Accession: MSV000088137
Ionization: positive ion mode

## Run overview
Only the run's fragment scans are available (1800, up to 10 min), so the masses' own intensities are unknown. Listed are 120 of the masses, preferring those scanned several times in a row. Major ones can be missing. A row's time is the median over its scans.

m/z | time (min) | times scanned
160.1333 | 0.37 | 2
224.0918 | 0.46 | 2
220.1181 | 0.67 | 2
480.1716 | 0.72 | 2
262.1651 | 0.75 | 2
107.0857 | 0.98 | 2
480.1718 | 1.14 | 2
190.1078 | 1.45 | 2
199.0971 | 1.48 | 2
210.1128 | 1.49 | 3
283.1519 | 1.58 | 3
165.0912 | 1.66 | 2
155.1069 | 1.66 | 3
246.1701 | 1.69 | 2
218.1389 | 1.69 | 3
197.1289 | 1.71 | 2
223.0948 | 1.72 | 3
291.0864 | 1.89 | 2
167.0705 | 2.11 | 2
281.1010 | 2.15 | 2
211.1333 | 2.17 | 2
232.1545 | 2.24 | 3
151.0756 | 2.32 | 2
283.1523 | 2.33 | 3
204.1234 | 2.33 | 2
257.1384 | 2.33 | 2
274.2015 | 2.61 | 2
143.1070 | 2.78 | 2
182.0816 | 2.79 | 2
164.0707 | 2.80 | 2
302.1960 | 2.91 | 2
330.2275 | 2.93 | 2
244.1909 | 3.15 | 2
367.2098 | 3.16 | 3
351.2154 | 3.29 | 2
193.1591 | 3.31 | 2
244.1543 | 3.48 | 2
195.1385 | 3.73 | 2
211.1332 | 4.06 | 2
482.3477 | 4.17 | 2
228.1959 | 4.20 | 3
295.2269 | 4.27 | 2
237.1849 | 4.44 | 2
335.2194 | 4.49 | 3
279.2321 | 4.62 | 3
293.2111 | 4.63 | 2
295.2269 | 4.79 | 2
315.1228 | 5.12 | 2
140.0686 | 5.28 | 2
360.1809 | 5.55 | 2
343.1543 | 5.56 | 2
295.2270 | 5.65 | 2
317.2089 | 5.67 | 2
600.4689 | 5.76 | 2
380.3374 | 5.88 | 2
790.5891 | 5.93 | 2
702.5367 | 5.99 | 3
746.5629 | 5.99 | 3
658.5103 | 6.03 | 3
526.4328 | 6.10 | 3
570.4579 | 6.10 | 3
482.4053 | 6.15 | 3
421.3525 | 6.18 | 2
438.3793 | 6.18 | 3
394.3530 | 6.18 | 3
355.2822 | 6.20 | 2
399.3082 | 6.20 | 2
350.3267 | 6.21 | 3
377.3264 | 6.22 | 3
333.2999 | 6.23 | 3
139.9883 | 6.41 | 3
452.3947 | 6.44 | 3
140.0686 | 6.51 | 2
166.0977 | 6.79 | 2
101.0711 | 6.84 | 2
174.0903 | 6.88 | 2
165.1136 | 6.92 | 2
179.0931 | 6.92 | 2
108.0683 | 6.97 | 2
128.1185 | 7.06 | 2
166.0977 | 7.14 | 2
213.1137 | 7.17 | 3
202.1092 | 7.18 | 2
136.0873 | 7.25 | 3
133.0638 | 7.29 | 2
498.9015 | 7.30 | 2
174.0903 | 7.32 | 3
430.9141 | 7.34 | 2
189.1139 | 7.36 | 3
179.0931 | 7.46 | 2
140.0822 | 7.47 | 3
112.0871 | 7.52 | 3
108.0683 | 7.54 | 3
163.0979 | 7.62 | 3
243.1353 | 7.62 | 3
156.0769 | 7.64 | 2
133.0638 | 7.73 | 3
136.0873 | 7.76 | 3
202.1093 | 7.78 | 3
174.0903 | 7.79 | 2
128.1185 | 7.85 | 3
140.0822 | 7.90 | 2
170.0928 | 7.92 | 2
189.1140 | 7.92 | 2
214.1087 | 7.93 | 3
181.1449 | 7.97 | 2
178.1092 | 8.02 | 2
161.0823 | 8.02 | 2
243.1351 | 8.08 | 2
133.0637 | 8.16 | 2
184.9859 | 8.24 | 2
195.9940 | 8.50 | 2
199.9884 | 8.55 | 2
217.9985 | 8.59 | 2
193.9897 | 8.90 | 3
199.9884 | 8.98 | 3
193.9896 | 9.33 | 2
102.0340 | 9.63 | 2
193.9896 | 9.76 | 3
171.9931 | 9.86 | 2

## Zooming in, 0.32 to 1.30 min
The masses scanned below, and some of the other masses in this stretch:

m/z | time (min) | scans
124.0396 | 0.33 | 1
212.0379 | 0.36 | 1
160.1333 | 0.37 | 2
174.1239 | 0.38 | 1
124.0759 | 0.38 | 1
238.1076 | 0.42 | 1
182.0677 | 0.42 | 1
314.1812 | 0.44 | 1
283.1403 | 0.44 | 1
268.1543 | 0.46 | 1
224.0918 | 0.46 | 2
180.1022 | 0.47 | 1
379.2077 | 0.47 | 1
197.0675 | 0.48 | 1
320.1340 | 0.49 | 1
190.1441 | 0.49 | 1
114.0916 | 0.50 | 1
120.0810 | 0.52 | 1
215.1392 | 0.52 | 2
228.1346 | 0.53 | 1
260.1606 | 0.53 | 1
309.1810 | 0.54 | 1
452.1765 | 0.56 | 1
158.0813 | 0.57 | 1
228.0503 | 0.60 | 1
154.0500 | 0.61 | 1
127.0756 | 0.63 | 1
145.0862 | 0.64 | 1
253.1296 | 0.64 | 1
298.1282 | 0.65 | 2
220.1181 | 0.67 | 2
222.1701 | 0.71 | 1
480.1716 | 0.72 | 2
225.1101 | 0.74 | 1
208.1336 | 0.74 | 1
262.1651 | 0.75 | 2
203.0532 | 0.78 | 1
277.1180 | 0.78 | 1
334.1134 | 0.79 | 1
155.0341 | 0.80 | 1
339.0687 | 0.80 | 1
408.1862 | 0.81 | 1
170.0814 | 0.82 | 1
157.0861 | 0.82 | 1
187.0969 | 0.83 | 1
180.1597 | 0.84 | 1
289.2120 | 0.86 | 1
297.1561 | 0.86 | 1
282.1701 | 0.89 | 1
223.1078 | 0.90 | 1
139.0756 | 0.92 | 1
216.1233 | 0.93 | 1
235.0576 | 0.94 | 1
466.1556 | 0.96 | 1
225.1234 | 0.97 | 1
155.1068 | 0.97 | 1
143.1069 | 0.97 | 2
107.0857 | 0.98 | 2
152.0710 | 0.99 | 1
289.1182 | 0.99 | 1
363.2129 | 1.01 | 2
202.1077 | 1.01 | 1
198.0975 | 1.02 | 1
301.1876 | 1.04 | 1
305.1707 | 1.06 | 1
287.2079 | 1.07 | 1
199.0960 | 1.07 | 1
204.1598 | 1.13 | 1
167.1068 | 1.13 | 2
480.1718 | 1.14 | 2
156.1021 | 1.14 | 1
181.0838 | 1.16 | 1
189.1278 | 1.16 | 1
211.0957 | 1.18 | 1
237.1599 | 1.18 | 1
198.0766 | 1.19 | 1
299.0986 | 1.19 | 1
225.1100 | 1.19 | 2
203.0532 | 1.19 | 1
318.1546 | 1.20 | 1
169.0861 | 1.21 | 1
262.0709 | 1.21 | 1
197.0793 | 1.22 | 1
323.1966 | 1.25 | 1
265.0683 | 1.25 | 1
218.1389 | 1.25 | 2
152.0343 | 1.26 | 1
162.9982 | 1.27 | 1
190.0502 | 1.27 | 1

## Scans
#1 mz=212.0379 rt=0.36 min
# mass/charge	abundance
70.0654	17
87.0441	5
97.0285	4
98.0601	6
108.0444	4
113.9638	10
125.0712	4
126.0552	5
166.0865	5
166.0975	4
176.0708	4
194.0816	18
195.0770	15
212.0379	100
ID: Ion formula probably C9H10NO3S+. This spectrum alone may not be enough to confirm it.

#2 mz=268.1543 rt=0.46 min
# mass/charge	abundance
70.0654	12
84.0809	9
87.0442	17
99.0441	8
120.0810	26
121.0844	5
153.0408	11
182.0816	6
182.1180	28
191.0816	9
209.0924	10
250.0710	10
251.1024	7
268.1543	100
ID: Ion formula probably C14H22NO4+. Estimated probability 0.67.
Annotated peaks: 70.0654: C4H8N+; 84.0809: C5H10N+; 87.0442: C4H7O2+; 99.0441: C5H7O2+; 120.0810: C8H10N+; 182.0816: C9H12NO3+ (C5H10O lost); 182.1180: C10H16NO2+ (C4H6O2 lost); 268.1543: precursor

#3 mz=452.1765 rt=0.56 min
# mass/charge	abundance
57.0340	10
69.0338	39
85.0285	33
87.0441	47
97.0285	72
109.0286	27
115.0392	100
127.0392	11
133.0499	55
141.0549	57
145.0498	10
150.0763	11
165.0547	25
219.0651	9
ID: Tentatively COc1cc(OC2OC(COC3OCC(O)(CO)C3O)C(O)C(O)C2O)ccc1O or a related isomer (C18H26O12, [M+NH4]+). Estimated probability 0.52.
Possible structures for C18H26O12 [M+NH4]+ (probability): COc1cc(OC2OC(COC3OCC(O)(CO)C3O)C(O)C(O)C2O)ccc1O (0.32); COc1cc(OC2OC(CO)C(O)C(O)C2OC2OCC(O)(CO)C2O)ccc1O (0.05); not listed (0.63)
Annotated peaks: 57.0340: C3H5O+; 69.0338: C4H5O+; 85.0285: C4H5O2+; 87.0441: C4H7O2+; 97.0285: C5H5O2+; 109.0286: C6H5O2+; 115.0392: C5H7O3+; 127.0392: C6H7O3+; 133.0499: C5H9O4+; 141.0549: C7H9O3+; 145.0498: C6H9O4+; 150.0763: C5H12NO4+; 165.0547: C9H9O3+; 219.0651: C12H11O4+

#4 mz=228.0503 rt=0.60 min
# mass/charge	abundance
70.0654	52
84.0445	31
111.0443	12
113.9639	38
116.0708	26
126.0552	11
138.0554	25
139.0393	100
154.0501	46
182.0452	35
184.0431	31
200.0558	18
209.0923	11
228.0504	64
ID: Likely formula C9H9NO6 ([M+H]+, ion C9H10NO6+). Estimated probability 0.74.
Annotated peaks: 84.0445: C4H6NO+; 111.0443: C6H7O2+; 126.0552: C6H8NO2+; 138.0554: C7H8NO2+ (C2H2O4 lost); 139.0393: C7H7O3+ (C2H3NO3 lost); 154.0501: C7H8NO3+ (C2H2O3 lost); 182.0452: C8H8NO4+ (CH2O2 lost); 200.0558: C8H10NO5+ (CO lost); 228.0504: precursor

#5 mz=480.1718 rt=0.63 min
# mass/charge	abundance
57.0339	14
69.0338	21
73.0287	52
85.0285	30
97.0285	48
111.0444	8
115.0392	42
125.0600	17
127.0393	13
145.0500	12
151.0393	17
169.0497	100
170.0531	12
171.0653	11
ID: Likely formula C19H26O13 ([M+NH4]+, ion C19H30NO13+). Estimated probability 0.94.
Annotated peaks: 57.0339: C3H5O+; 69.0338: C4H5O+; 73.0287: C3H5O2+; 85.0285: C4H5O2+; 97.0285: C5H5O2+; 111.0444: C6H7O2+; 115.0392: C5H7O3+; 125.0600: C7H9O2+; 127.0393: C6H7O3+; 145.0500: C6H9O4+; 151.0393: C8H7O3+; 169.0497: C8H9O4+; 171.0653: C8H11O4+

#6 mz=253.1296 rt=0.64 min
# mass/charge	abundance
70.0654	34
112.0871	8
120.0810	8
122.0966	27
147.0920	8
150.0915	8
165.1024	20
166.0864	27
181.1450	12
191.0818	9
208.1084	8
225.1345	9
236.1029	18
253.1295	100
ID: Likely formula C11H16N4O3 ([M+H]+, ion C11H17N4O3+). Estimated probability 0.85. Class: Carboxylic acids and derivatives.
Annotated peaks: 70.0654: C4H8N+; 112.0871: C5H10N3+; 120.0810: C8H10N+; 122.0966: C8H12N+; 147.0920: C9H11N2+; 150.0915: C9H12NO+; 165.1024: C9H13N2O+ (C2H4N2O2 lost); 166.0864: C9H12NO2+ (C2H5N3O lost); 181.1450: C9H17N4+ (C2O3 lost); 191.0818: C10H11N2O2+ (CH6N2O lost); 208.1084: C10H14N3O2+ (CH3NO lost); 225.1345: C10H17N4O2+ (CO lost); 236.1029: C11H14N3O3+ (NH3 lost); 253.1295: precursor

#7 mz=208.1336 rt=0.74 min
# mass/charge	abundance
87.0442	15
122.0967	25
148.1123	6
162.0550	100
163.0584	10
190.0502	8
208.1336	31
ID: Composition C12H18NO2+; not identified further. A better scan would help confirm this. Much of the strong signal is not assigned to this ion.

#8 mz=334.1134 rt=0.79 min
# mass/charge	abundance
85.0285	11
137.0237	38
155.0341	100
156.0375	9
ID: Composition C13H20NO9+; not identified further. Estimated probability 0.99.
Annotated peaks: 85.0285: C4H5O2+; 137.0237: C7H5O3+; 155.0341: C7H7O4+

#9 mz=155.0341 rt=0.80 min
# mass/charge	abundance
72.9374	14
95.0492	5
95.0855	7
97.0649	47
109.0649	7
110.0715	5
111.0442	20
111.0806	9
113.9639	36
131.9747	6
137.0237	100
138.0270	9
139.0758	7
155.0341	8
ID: Likely formula C7H6O4 ([M+H]+, ion C7H7O4+). Estimated probability 0.90. Class: Benzene and substituted derivatives.
Possible structures for C7H6O4 [M+H]+ (probability): 2,5-dihydroxybenzoic acid, O=C(O)c1cc(O)ccc1O (0.11); 3,5-dihydroxybenzoic acid, O=C(O)c1cc(O)cc(O)c1 (0.05); not listed (0.84)
Annotated peaks: 111.0442: C6H7O2+ (CO2 lost); 137.0237: C7H5O3+ (H2O lost); 155.0341: precursor

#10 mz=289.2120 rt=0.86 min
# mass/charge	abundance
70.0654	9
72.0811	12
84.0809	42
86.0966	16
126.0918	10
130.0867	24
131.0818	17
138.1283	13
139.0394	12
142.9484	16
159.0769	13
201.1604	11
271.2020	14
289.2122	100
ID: Ion formula probably C14H29N2O4+. Estimated probability 0.80.
Possible structures for C14H28N2O4 [M+H]+ (probability): valinoctin B, CCC(C)CCC(N)C(O)C(=O)NC(C(=O)O)C(C)C (0.08); 8-[[(1S)-5-amino-1-carboxypentyl]amino]octanoic acid, NCCCCC(NCCCCCCCC(=O)O)C(=O)O (0.05); CCCCCC(O)CC(=O)NC(CCCCN)C(=O)O (in silico) (0.04); not listed (0.83)
Annotated peaks: 70.0654: C4H8N+; 72.0811: C4H10N+; 84.0809: C5H10N+; 86.0966: C5H12N+; 126.0918: C7H12NO+; 130.0867: C6H12NO2+; 131.0818: C5H11N2O2+; 138.1283: C9H16N+; 139.0394: C7H7O3+; 159.0769: C6H11N2O3+; 201.1604: C10H21N2O2+ (C4H8O2 lost); 271.2020: C14H27N2O3+ (H2O lost); 289.2122: precursor

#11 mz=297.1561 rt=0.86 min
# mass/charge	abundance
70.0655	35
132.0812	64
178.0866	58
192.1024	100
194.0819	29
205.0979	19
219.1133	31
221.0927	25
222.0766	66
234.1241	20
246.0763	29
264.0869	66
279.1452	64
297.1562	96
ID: Ion formula probably C13H21N4O4+. This ion alone may not settle the call. Estimated probability 0.74.
Annotated peaks: 70.0655: C4H8N+; 132.0812: C9H10N+; 178.0866: C10H12NO2+; 192.1024: C11H14NO2+; 194.0819: C10H12NO3+; 205.0979: C11H13N2O2+ (C2H8N2O2 lost); 219.1133: C12H15N2O2+ (CH6N2O2 lost); 221.0927: C11H13N2O3+ (C2H8N2O lost); 222.0766: C11H12NO4+ (C2H9N3 lost); 234.1241: C12H16N3O2+ (CH5NO2 lost); 279.1452: C13H19N4O3+ (H2O lost); 297.1562: precursor

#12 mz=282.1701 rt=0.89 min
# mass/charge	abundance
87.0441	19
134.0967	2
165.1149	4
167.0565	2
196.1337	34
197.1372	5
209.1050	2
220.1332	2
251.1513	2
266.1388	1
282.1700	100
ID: Composition C15H24NO4+; not identified further. Estimated probability 0.99.
Annotated peaks: 87.0441: C4H7O2+; 134.0967: C9H12N+; 165.1149: C10H15NO+•; 196.1337: C11H18NO2+ (C4H6O2 lost); 220.1332: C13H18NO2+ (C2H6O2 lost); 266.1388: C14H20NO4+ (CH4 lost); 282.1700: precursor

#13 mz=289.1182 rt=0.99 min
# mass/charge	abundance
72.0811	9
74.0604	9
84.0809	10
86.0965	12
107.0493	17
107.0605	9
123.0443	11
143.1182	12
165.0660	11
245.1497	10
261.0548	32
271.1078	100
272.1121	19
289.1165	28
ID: Ion formula probably C15H17N2O4+. Estimated probability 0.63.
Annotated peaks: 72.0811: C4H10N+; 74.0604: C3H8NO+; 84.0809: C5H10N+; 86.0965: C5H12N+; 107.0493: C7H7O+; 107.0605: C6H7N2+; 123.0443: C7H7O2+; 165.0660: C8H9N2O2+; 271.1078: C15H15N2O3+ (H2O lost); 289.1165: precursor

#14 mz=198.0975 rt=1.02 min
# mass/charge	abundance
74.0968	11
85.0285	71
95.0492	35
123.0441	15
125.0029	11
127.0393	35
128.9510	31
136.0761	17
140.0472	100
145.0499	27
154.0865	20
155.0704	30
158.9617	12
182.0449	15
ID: Likely formula C6H12O6 ([M+NH4]+, ion C6H16NO6+). Much of the strong signal is not assigned to this ion.

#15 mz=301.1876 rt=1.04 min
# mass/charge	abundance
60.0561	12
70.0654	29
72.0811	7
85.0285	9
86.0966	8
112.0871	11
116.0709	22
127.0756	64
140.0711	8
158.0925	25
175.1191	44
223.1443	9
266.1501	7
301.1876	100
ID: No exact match. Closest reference: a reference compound, CCCC=CC(=O)NC(CCCNC(=N)N)C(=O)O ([M+H]+ 271.1765), shifted by +30.0106 (+CH2O). (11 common, 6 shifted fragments) Formula C13H24N4O4, [M+H]+. Treat the relationship as a lead only.
Annotated peaks: 70.0654: C4H8N+; 72.0811: C4H10N+; 86.0966: C5H12N+; 112.0871: C5H10N3+; 116.0709: C5H10NO2+; 127.0756: C7H11O2+; 158.0925: C6H12N3O2+; 175.1191: C6H15N4O2+; 223.1443: C12H19N2O2+ (CH6N2O2 lost); 301.1876: precursor

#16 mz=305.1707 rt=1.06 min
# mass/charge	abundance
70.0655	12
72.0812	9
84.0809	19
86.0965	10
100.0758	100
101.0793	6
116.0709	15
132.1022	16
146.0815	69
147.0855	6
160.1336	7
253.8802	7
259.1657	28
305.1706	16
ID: Likely formula C13H24N2O6 ([M+H]+, ion C13H25N2O6+). Estimated probability 0.97. Class: Carboxylic acids and derivatives.
Possible structures for C13H24N2O6 [M+H]+ (probability): CCC(C)C(NC(=O)C(NC(C)C(=O)O)C(C)O)C(=O)O (in silico) (0.05); CCC(C)C(NC(=O)C(C)NC(C(=O)O)C(C)O)C(=O)O (in silico) (0.05); not listed (0.90)
Annotated peaks: 70.0655: C4H8N+; 72.0812: C4H10N+; 84.0809: C5H10N+; 86.0965: C5H12N+; 100.0758: C5H10NO+; 116.0709: C5H10NO2+; 132.1022: C6H14NO2+; 146.0815: C6H12NO3+; 160.1336: C8H18NO2+; 259.1657: C12H23N2O4+ (CH2O2 lost); 305.1706: precursor

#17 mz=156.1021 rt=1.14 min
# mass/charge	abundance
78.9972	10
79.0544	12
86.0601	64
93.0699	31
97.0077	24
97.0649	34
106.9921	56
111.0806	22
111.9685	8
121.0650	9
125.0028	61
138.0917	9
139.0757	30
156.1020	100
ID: Likely formula C8H13NO2 ([M+H]+, ion C8H14NO2+). Estimated probability 0.75.
Annotated peaks: 79.0544: C6H7+ (C2H7NO2 lost); 86.0601: C4H8NO+ (C4H6O lost); 93.0699: C7H9+ (CH5NO2 lost); 97.0649: C6H9O+ (C2H5NO lost); 111.0806: C7H11O+ (CH3NO lost); 121.0650: C8H9O+ (H2O + NH3 lost); 138.0917: C8H12NO+ (H2O lost); 139.0757: C8H11O2+ (NH3 lost); 156.1020: precursor

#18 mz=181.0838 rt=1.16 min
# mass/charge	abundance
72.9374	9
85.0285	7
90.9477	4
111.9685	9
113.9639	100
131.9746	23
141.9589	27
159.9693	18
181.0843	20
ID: Composition C8H14NaO3+; not identified further. This ion alone may not settle the call. Much of the strong signal is not assigned to this ion.

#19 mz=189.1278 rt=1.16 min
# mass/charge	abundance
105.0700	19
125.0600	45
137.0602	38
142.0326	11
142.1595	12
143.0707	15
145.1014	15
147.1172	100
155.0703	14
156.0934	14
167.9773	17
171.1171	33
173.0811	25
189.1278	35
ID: Composition C13H17O+; not identified further. A better scan would help confirm this. Much of the strong signal is not assigned to this ion.

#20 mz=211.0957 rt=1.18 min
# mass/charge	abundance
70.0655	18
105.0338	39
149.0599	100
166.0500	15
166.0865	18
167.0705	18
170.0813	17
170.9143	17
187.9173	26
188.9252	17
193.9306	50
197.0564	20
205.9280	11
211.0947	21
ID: Small ions: 170.0813 C8H12NO3+, 166.0865 C9H12NO2+, 70.0655 C4H8N+.

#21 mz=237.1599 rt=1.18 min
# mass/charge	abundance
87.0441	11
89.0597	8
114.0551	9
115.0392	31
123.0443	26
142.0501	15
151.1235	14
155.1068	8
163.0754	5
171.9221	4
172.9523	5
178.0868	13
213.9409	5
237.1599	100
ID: Ion formula probably C13H21N2O2+. Estimated probability 0.51.
Annotated peaks: 87.0441: C4H7O2+; 114.0551: C5H8NO2+; 123.0443: C7H7O2+; 151.1235: C9H15N2+ (C4H6O2 lost); 155.1068: C9H15O2+ (C4H6N2 lost); 163.0754: C10H11O2+ (C3H10N2 lost); 178.0868: C10H12NO2+ (C3H9N lost); 237.1599: precursor

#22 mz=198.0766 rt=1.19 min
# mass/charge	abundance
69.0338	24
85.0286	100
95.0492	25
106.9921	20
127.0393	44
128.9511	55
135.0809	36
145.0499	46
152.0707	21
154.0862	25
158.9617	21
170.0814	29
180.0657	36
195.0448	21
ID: Losses from the precursor: H2O to 180.0657, CO to 170.0814, CO2 to 154.0862, C5H7NO3 to 69.0338. Small ions: 170.0814 C8H12NO3+, 154.0862 C8H12NO2+, 152.0707 C8H10NO2+, 145.0499 C6H9O4+, 135.0809 C9H11O+, 127.0393 C6H7O3+, 95.0492 C6H7O+, 85.0286 C4H5O2+, 69.0338 C4H5O+.

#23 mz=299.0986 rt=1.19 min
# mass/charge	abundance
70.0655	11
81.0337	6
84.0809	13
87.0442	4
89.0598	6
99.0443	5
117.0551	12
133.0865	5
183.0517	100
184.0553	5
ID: Likely formula C11H14N4O6 ([M+H]+, ion C11H15N4O6+). Estimated probability 0.94.
Possible structures for C11H14N4O6 [M+H]+ (probability): Cn1c(=O)[nH]c(=O)c2[nH]c(=O)n(C3CC(O)C(CO)O3)c21 (0.16); Cn1c(=O)c2[nH]c(=O)[nH]c2n(C2CC(O)C(CO)O2)c1=O (in silico) (0.04); not listed (0.80)
Annotated peaks: 70.0655: C4H8N+; 81.0337: C5H5O+; 84.0809: C5H10N+; 87.0442: C4H7O2+; 89.0598: C4H9O2+; 99.0443: C5H7O2+; 117.0551: C5H9O3+; 183.0517: C6H7N4O3+

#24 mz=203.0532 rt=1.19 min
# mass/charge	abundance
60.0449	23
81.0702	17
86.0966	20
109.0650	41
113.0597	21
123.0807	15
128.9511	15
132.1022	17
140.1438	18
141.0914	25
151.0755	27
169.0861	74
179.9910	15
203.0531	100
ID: Small ions: 113.0597 C6H9O2+, 60.0449 C2H6NO+.

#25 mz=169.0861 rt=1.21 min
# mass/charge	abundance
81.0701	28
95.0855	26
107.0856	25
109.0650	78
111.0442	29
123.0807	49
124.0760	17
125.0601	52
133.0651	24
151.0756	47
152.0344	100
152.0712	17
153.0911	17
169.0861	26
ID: Likely formula C9H12O3 ([M+H]+, ion C9H13O3+). Estimated probability 0.94.
Annotated peaks: 81.0701: C6H9+ (C3H4O3 lost); 95.0855: C7H11+ (C2H2O3 lost); 107.0856: C8H11+ (CH2O3 lost); 109.0650: C7H9O+ (C2H4O2 lost); 111.0442: C6H7O2+ (C3H6O lost); 123.0807: C8H11O+ (CH2O2 lost); 125.0601: C7H9O2+ (C2H4O lost); 133.0651: C9H9O+ (2 H2O lost); 151.0756: C9H11O2+ (H2O lost); 169.0861: precursor

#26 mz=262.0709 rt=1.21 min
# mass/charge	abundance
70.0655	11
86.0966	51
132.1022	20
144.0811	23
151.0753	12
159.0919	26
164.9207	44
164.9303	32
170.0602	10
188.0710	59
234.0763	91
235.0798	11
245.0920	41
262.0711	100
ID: Ion formula probably C13H12NO5+.

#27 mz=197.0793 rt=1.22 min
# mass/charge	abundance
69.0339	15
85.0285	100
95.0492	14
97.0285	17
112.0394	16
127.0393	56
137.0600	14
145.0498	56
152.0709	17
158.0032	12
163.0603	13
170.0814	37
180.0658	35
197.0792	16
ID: Small ions: 152.0709 C8H10NO2+, 145.0498 C6H9O4+, 137.0600 C8H9O2+, 127.0393 C6H7O3+, 97.0285 C5H5O2+, 95.0492 C6H7O+, 85.0285 C4H5O2+, 69.0339 C4H5O+.

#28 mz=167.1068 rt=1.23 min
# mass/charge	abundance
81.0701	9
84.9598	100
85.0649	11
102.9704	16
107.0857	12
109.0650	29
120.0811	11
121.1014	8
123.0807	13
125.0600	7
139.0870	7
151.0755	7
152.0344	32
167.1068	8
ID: Losses from the precursor: C2H4O2 to 107.0857. Small ions: 139.0870 C7H11N2O+, 125.0600 C7H9O2+, 123.0807 C8H11O+, 121.1014 C9H13+, 120.0811 C8H10N+, 109.0650 C7H9O+, 107.0857 C8H11+, 85.0649 C5H9O+, 81.0701 C6H9+.

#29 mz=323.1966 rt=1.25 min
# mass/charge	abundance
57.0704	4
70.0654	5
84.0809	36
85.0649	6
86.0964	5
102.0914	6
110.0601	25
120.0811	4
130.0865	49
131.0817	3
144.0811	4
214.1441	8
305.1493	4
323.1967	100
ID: Ion formula probably C17H27N2O4+. Estimated probability 0.73.
Annotated peaks: 57.0704: C4H9+; 70.0654: C4H8N+; 84.0809: C5H10N+; 85.0649: C5H9O+; 86.0964: C5H12N+; 102.0914: C5H12NO+; 110.0601: C6H8NO+; 120.0811: C8H10N+; 130.0865: C6H12NO2+; 131.0817: C5H11N2O2+; 144.0811: C10H10N+; 214.1441: C11H20NO3+; 323.1967: precursor

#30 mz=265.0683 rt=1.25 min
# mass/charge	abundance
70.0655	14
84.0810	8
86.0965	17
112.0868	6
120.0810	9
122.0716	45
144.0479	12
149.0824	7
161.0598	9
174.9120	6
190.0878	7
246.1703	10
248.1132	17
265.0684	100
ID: Small ions: 122.0716 C6H8N3+, 112.0868 C5H10N3+, 86.0965 C5H12N+, 84.0810 C5H10N+, 70.0655 C4H8N+.

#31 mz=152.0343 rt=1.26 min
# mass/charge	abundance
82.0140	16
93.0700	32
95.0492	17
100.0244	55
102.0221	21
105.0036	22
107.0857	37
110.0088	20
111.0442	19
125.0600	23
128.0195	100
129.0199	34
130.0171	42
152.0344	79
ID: No annotation.

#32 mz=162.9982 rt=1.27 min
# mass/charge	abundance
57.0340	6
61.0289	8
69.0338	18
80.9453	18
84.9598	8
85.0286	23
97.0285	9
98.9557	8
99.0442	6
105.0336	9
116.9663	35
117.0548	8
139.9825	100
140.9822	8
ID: Reads as inorganic or metal-containing ion. A better scan would help confirm this. Estimated probability 0.78.

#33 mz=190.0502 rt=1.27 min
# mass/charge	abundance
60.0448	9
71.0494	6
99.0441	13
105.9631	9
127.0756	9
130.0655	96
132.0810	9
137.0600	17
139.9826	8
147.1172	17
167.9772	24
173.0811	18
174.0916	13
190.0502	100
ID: Composition C10H8NO3+; not identified further. A better scan would help confirm this.

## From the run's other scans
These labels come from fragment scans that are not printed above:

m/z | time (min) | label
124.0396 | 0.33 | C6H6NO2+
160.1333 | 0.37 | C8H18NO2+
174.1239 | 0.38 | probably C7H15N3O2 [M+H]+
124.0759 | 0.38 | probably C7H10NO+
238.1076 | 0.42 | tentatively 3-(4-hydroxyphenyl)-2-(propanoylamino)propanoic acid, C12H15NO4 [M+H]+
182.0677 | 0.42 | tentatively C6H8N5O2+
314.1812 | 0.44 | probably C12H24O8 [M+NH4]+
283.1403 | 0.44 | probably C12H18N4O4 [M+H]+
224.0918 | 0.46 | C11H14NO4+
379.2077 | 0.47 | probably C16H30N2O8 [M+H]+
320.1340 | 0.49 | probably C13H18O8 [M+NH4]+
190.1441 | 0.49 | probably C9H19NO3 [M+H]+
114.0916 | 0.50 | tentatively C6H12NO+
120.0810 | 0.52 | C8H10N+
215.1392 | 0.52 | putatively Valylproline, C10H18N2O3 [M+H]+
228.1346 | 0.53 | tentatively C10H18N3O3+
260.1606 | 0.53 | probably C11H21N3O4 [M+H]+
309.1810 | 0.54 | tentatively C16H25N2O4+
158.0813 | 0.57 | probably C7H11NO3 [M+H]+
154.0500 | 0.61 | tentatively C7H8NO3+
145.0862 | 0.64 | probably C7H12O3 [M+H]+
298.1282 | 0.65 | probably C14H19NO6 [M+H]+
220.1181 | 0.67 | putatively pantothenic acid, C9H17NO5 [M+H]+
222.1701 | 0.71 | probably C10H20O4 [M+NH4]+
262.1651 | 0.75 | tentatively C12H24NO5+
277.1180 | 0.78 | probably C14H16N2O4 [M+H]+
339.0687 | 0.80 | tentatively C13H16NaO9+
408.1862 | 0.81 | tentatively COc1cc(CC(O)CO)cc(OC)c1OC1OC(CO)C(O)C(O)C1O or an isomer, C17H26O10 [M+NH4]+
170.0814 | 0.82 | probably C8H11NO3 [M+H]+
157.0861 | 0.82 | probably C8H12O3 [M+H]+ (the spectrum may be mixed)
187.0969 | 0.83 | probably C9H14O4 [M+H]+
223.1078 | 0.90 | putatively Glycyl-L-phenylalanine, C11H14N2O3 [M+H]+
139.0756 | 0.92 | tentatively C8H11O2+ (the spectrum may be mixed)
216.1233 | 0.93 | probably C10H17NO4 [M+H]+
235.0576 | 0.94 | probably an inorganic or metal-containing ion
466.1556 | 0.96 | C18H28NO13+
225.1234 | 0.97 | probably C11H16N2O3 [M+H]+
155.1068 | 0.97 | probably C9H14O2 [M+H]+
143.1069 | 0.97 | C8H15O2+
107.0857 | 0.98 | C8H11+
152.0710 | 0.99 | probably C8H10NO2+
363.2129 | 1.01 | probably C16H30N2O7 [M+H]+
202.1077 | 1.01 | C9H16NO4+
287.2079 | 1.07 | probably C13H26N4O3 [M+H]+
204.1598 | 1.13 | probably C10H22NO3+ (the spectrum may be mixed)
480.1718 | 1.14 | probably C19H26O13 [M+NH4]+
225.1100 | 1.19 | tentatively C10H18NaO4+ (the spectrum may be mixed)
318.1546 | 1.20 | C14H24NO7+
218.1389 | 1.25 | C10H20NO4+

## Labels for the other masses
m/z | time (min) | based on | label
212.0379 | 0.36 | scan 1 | tentatively C9H10NO3S+
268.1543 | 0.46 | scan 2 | tentatively C14H22NO4+
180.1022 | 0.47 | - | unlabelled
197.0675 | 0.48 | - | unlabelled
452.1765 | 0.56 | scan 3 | tentatively COc1cc(OC2OC(COC3OCC(O)(CO)C3O)C(O)C(O)C2O)ccc1O or an isomer, C18H26O12 [M+NH4]+
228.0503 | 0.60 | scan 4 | probably C9H9NO6 [M+H]+
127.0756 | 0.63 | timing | probably [M+H-H2O]+ of the molecule that gives 145.0862 (C7H12O3)
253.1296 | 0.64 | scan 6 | probably C11H16N4O3 [M+H]+
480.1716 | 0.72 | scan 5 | probably C19H26O13 [M+NH4]+
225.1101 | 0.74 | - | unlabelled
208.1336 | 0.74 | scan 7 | probably C12H18NO2+ (the spectrum may be mixed)
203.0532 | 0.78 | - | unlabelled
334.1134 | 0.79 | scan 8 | C13H20NO9+
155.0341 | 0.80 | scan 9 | probably C7H6O4 [M+H]+
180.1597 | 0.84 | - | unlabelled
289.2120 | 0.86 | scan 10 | tentatively C14H29N2O4+
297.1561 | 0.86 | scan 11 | tentatively C13H21N4O4+
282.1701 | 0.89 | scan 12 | C15H24NO4+
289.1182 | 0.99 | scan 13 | tentatively C15H17N2O4+
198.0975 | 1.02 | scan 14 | probably C6H12O6 [M+NH4]+ (the spectrum may be mixed)
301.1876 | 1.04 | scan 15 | probably C13H24N4O4 [M+H]+
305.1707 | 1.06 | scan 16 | probably C13H24N2O6 [M+H]+
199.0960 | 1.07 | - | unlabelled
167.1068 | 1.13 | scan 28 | unlabelled
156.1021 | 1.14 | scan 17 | probably C8H13NO2 [M+H]+
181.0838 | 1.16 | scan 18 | probably C8H14NaO3+ (the spectrum may be mixed)
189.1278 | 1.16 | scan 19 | probably C13H17O+ (the spectrum may be mixed)
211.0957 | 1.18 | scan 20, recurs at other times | unlabelled (perhaps background, or a peak's tail)
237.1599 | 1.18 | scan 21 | tentatively C13H21N2O2+
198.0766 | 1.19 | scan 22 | unlabelled
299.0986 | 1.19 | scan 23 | probably C11H14N4O6 [M+H]+
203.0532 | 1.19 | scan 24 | unlabelled
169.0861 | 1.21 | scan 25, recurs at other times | probably C9H12O3 [M+H]+ (perhaps background, or a peak's tail)
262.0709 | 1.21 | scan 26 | tentatively C13H12NO5+
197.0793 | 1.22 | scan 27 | unlabelled
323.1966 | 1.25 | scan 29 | tentatively C17H27N2O4+
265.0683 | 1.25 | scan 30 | unlabelled
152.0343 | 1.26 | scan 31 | unlabelled
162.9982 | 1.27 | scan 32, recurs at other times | probably an inorganic or metal-containing ion (perhaps background, or a peak's tail)
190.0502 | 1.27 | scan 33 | probably C10H8NO3+

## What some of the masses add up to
- At 0.64 min, 2 masses probably come from one molecule, C7H12O3: 145.0862 [M+H]+ and 127.0756 [M+H-H2O]+.